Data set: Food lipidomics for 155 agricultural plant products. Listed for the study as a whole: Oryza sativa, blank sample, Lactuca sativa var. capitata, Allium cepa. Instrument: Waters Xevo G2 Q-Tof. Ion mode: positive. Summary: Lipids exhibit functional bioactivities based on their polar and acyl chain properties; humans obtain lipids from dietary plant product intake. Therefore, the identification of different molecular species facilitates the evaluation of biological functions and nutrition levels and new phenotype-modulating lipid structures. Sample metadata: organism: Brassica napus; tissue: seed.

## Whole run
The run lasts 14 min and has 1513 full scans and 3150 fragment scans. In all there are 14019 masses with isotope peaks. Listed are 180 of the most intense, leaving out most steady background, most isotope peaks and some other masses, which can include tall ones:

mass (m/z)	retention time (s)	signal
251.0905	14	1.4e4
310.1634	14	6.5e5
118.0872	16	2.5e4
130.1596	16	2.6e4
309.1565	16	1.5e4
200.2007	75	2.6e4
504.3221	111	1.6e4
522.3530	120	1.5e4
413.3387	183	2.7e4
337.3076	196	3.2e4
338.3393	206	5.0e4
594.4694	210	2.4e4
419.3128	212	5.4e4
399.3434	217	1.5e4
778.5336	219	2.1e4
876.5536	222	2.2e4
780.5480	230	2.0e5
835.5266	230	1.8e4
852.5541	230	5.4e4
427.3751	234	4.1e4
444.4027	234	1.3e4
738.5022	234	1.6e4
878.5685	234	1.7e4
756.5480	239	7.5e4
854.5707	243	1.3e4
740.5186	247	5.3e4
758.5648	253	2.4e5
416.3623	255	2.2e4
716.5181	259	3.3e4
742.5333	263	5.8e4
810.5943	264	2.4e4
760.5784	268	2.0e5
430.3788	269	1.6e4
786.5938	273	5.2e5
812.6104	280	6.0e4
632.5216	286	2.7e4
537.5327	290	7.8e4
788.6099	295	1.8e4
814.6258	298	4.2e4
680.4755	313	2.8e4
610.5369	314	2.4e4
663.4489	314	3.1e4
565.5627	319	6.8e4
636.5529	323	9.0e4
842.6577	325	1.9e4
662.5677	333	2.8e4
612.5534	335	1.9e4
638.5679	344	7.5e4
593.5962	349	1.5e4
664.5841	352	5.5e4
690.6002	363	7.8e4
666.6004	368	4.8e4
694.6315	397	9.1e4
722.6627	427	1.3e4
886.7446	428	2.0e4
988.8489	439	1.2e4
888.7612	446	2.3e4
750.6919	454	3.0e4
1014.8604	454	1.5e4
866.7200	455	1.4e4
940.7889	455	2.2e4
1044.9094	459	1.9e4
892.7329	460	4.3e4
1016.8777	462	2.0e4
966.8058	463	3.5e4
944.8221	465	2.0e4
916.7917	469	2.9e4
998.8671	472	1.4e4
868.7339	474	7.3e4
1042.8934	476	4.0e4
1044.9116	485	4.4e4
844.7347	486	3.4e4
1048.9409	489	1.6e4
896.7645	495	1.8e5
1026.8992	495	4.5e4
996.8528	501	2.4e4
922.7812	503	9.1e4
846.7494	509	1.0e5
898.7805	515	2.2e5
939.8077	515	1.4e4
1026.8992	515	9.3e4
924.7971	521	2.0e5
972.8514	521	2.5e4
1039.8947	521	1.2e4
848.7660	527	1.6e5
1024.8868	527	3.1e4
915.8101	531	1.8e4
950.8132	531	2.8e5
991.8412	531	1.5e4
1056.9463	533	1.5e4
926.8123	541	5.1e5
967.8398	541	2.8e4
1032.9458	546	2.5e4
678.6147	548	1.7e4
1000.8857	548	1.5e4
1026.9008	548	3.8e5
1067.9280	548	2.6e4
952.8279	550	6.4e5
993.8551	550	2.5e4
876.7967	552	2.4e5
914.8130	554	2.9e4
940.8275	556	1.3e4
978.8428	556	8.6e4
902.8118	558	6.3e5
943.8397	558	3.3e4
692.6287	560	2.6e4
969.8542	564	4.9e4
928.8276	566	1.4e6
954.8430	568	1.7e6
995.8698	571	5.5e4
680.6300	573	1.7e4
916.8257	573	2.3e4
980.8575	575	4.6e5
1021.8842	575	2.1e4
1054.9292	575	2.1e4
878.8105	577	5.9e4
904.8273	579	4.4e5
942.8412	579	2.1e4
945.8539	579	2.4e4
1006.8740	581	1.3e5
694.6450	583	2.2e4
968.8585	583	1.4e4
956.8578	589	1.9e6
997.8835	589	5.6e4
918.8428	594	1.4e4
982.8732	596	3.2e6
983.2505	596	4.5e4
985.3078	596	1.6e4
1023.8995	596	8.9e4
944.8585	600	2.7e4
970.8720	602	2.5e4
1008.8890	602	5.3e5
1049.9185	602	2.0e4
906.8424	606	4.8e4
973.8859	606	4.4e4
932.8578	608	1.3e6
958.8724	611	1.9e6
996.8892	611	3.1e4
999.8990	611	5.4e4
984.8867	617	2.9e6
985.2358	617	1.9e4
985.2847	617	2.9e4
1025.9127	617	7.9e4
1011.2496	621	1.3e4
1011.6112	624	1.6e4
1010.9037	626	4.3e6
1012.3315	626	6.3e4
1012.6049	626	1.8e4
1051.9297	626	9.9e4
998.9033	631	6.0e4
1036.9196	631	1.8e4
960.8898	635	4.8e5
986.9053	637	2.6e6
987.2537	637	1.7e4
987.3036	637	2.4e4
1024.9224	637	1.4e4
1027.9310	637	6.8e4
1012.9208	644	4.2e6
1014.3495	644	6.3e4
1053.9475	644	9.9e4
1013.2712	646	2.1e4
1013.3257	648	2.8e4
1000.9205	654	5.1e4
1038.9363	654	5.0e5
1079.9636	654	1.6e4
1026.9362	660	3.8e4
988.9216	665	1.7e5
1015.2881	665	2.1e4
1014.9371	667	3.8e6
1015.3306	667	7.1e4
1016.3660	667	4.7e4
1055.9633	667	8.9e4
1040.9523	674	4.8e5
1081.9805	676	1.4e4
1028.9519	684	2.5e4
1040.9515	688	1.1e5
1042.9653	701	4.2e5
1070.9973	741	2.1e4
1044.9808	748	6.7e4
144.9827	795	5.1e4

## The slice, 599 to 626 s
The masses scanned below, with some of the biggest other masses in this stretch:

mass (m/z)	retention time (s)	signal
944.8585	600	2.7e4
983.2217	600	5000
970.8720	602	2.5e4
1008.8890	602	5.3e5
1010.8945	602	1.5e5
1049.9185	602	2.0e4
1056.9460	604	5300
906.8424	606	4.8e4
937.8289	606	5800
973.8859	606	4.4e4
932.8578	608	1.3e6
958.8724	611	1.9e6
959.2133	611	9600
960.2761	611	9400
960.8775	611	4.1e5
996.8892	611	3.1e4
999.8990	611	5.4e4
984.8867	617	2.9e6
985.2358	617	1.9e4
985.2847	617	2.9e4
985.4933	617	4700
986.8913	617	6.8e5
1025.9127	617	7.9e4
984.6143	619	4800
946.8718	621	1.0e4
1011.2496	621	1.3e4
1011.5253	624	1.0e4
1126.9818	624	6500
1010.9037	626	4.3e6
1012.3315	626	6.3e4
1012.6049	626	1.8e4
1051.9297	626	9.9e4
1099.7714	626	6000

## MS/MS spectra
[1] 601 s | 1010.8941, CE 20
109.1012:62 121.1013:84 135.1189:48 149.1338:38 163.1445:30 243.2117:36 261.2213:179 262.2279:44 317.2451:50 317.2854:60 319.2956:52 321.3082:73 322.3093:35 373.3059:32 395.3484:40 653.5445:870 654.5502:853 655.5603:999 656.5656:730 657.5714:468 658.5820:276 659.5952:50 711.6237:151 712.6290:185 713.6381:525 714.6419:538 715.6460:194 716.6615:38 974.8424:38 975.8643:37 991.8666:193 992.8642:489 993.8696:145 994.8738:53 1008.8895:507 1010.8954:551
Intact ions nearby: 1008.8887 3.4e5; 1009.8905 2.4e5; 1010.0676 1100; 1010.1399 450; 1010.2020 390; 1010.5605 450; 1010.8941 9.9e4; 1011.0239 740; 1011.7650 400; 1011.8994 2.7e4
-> The ion is C65H118NO6+. The selected precursor is its M+2 isotope peak.

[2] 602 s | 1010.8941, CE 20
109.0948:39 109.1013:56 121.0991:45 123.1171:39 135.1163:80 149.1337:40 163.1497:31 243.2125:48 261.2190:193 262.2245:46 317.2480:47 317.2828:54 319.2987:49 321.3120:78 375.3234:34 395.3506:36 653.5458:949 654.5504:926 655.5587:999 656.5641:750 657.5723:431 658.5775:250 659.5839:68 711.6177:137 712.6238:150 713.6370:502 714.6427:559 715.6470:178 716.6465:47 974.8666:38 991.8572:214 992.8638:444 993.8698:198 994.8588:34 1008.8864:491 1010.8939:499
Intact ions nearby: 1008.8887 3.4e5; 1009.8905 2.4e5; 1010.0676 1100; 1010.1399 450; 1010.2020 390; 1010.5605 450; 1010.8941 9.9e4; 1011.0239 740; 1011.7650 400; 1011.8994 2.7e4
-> The ion is C65H118NO6+. The selected precursor is its M+2 isotope peak.

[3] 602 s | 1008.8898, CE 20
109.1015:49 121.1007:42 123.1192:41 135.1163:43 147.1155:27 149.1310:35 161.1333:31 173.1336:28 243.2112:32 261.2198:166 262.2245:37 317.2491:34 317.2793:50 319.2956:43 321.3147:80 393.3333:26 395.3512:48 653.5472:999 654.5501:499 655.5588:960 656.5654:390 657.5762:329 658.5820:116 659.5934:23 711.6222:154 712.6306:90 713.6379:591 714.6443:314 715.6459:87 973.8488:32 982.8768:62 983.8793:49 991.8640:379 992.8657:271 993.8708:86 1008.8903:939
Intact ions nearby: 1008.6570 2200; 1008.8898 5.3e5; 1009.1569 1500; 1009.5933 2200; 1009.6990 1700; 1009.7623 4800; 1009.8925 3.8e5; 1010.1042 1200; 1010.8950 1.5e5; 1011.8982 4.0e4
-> The ion is C65H118NO6+. A better scan would help confirm this.

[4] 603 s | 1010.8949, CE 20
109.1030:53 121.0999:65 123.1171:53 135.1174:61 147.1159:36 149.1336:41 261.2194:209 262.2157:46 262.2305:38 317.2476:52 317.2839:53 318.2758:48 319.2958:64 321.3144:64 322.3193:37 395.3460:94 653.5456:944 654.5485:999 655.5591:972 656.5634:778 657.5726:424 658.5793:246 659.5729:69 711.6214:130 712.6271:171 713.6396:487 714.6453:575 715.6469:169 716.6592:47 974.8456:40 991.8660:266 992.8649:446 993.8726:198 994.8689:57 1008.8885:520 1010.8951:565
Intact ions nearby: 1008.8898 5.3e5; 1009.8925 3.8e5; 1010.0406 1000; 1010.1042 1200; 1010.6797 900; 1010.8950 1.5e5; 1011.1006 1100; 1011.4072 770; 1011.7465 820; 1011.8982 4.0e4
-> The ion is C65H118NO6+. The selected precursor is its M+2 isotope peak.

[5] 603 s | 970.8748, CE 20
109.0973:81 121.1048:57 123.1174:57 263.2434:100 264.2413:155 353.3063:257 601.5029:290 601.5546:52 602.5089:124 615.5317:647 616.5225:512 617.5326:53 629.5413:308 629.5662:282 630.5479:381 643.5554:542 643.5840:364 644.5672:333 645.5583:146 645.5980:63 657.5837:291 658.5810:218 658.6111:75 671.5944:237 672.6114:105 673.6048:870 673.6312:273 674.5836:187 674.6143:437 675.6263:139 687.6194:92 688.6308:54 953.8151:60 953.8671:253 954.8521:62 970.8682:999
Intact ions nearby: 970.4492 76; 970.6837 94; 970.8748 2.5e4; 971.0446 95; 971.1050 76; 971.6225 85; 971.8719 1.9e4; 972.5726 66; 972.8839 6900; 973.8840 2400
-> Fragments with one fitting formula: 123.1174 C9H15+. No confident formula. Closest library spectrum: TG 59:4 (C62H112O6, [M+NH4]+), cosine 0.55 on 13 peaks; too weak to name it.

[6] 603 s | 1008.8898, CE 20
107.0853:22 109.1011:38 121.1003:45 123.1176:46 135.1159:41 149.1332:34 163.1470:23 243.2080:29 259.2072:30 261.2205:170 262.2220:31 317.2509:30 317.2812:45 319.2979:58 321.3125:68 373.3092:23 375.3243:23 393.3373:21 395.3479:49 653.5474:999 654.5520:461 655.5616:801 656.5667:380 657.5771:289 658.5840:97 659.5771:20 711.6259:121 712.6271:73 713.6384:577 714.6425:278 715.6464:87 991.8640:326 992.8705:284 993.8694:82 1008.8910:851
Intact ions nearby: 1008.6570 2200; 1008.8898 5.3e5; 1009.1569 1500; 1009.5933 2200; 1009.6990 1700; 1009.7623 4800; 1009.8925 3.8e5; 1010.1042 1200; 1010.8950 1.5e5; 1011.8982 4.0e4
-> The ion is C65H118NO6+. A better scan would help confirm this.

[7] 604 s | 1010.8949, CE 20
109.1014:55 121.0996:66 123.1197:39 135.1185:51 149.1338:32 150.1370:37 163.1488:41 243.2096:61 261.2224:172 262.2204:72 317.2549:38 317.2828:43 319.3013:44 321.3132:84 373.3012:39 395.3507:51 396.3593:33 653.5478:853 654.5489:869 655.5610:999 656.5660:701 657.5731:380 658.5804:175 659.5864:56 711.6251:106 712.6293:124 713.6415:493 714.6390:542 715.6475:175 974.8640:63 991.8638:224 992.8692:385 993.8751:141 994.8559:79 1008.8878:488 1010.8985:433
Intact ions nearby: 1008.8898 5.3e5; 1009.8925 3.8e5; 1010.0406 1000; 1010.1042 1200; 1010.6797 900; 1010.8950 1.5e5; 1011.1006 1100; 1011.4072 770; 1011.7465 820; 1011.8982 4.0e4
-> The ion is C65H118NO6+. The selected precursor is its M+2 isotope peak. Estimated probability 0.94.

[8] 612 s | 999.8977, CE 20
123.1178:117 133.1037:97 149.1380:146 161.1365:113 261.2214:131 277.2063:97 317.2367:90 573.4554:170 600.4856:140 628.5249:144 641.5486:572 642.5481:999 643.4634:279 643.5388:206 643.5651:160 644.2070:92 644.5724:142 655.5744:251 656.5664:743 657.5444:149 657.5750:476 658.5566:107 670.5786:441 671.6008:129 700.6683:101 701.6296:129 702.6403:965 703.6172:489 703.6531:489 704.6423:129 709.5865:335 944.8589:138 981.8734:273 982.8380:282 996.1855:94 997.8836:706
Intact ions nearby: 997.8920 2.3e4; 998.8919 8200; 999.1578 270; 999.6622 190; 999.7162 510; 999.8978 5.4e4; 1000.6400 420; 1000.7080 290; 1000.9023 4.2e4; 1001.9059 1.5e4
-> The ion is C63H119N2O6+. This ion alone may not settle the call. Estimated probability 0.96.
Peak formulas, by exact mass: 123.1178 C9H15+; 261.2214 C18H29O+; 600.4856 C37H64N2O4+•; 642.5481 C41H72NO4+; 643.5388 C40H71N2O4+; 657.5444 C42H73O5+; 657.5750 C38H77N2O6+; 658.5566 C42H74O5+•; 670.5786 C43H76NO4+; 671.6008 C44H79O4+; 701.6296 C45H83NO4+•; 702.6403 C45H84NO4+; 703.6531 C41H87N2O6+; 981.8734 C63H115NO6+•

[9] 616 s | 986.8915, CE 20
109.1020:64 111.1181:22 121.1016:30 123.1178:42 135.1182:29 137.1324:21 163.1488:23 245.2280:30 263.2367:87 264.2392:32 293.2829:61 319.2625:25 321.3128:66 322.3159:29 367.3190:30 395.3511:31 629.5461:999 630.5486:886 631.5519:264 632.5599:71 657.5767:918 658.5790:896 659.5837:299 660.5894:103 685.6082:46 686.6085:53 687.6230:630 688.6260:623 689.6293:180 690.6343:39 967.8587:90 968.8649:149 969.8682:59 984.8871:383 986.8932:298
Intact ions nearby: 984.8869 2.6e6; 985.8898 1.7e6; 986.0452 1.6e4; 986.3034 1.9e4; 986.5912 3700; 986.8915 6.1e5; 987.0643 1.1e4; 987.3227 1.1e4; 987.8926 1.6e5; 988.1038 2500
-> Best ion formula, uncertain: C63H118NO6+. The selected precursor is its M+2 isotope peak.

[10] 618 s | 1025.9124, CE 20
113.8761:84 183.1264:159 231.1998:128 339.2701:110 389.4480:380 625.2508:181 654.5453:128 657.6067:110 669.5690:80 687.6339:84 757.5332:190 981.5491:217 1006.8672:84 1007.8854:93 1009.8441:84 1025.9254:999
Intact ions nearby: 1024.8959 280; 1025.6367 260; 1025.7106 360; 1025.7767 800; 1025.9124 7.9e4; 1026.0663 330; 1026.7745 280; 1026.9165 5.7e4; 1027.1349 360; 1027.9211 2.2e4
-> The ion is C65H121N2O6+. This ion alone may not settle the call.

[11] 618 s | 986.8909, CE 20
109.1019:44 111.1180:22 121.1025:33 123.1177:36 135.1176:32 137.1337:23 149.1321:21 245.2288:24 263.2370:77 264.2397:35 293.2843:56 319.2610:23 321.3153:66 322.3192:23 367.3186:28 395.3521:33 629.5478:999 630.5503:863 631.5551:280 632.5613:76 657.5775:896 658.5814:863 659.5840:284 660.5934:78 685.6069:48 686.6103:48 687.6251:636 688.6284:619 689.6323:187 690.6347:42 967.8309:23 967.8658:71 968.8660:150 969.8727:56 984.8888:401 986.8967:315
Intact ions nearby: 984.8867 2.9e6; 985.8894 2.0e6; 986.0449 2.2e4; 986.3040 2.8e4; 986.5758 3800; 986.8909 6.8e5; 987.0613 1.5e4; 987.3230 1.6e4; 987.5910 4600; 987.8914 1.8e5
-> The ion is C63H118NO6+. The selected precursor is its M+2 isotope peak.

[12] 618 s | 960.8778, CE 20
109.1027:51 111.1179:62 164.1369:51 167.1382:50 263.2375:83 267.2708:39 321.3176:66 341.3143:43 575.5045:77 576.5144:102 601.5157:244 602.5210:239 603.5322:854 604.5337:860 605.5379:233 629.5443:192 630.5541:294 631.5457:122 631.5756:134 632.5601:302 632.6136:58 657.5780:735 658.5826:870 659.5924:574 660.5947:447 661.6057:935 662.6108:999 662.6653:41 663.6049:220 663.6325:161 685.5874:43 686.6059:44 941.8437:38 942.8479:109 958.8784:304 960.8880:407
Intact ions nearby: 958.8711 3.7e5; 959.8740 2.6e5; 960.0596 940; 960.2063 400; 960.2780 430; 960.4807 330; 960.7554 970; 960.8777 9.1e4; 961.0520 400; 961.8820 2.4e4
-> The ion is C61H116NO6+. The selected precursor is its M+2 isotope peak.

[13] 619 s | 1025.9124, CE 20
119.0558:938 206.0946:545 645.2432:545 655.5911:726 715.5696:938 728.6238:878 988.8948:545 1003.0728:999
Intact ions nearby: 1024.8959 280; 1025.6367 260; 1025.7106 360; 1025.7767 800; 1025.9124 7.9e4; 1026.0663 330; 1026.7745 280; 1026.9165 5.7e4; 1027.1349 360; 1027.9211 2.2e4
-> The ion is C65H121N2O6+. This ion alone may not settle the call.

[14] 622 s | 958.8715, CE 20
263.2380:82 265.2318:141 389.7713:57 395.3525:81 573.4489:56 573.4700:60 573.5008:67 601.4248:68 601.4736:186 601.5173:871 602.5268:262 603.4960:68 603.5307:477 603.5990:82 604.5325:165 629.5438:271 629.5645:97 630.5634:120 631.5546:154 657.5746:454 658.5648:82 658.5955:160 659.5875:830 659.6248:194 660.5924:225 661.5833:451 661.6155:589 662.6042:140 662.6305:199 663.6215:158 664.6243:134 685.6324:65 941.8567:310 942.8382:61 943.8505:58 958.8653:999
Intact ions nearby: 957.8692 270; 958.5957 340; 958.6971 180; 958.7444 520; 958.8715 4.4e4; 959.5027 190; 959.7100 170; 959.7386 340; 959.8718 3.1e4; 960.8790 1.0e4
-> No confident formula. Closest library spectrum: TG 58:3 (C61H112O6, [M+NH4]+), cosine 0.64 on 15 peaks; too weak to name it.

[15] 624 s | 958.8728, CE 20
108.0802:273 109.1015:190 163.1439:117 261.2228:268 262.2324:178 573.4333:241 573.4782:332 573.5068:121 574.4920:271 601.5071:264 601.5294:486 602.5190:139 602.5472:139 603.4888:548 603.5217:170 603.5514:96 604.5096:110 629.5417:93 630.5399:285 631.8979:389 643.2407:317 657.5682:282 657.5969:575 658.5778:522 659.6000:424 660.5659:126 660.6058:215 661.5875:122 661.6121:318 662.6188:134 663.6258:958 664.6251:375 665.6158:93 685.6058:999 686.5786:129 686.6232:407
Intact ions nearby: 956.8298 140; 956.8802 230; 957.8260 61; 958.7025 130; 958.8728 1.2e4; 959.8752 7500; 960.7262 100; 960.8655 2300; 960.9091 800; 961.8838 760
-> The ion is C61H116NO6+. Estimated probability 0.97.
Peak formulas, by exact mass: 109.1015 C8H13+; 573.4782 C36H63NO4+•; 573.5068 C34H69O6+; 601.5071 C38H67NO4+•; 603.4888 C37H65NO5+•; 603.5217 C38H69NO4+•; 657.5682 C42H75NO4+•; 658.5778 C42H76NO4+; 659.6000 C43H79O4+; 660.5659 C42H76O5+•; 660.6058 C43H80O4+•; 661.6121 C43H81O4+; 663.6258 C43H83O4+; 664.6251 C42H82NO4+; 686.6232 C45H82O4+•

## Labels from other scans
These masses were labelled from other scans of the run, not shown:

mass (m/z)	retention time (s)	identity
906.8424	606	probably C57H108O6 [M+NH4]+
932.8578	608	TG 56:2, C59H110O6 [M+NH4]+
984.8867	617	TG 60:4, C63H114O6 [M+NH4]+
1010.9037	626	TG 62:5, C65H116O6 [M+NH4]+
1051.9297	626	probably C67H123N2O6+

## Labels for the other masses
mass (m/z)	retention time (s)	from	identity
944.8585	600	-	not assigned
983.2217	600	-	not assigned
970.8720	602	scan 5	not assigned
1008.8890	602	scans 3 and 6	probably C65H118NO6+
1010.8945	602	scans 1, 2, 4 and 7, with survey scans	probably an isotope peak of 1008.8890
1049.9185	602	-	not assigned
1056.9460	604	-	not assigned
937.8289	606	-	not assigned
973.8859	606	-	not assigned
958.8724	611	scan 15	C61H116NO6+
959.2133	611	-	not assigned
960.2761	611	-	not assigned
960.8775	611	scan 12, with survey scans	probably an isotope peak of 958.8724
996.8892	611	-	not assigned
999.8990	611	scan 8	probably C63H119N2O6+
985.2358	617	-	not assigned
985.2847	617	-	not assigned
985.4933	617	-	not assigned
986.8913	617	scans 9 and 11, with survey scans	probably an isotope peak of 984.8867
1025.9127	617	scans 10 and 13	probably C65H121N2O6+
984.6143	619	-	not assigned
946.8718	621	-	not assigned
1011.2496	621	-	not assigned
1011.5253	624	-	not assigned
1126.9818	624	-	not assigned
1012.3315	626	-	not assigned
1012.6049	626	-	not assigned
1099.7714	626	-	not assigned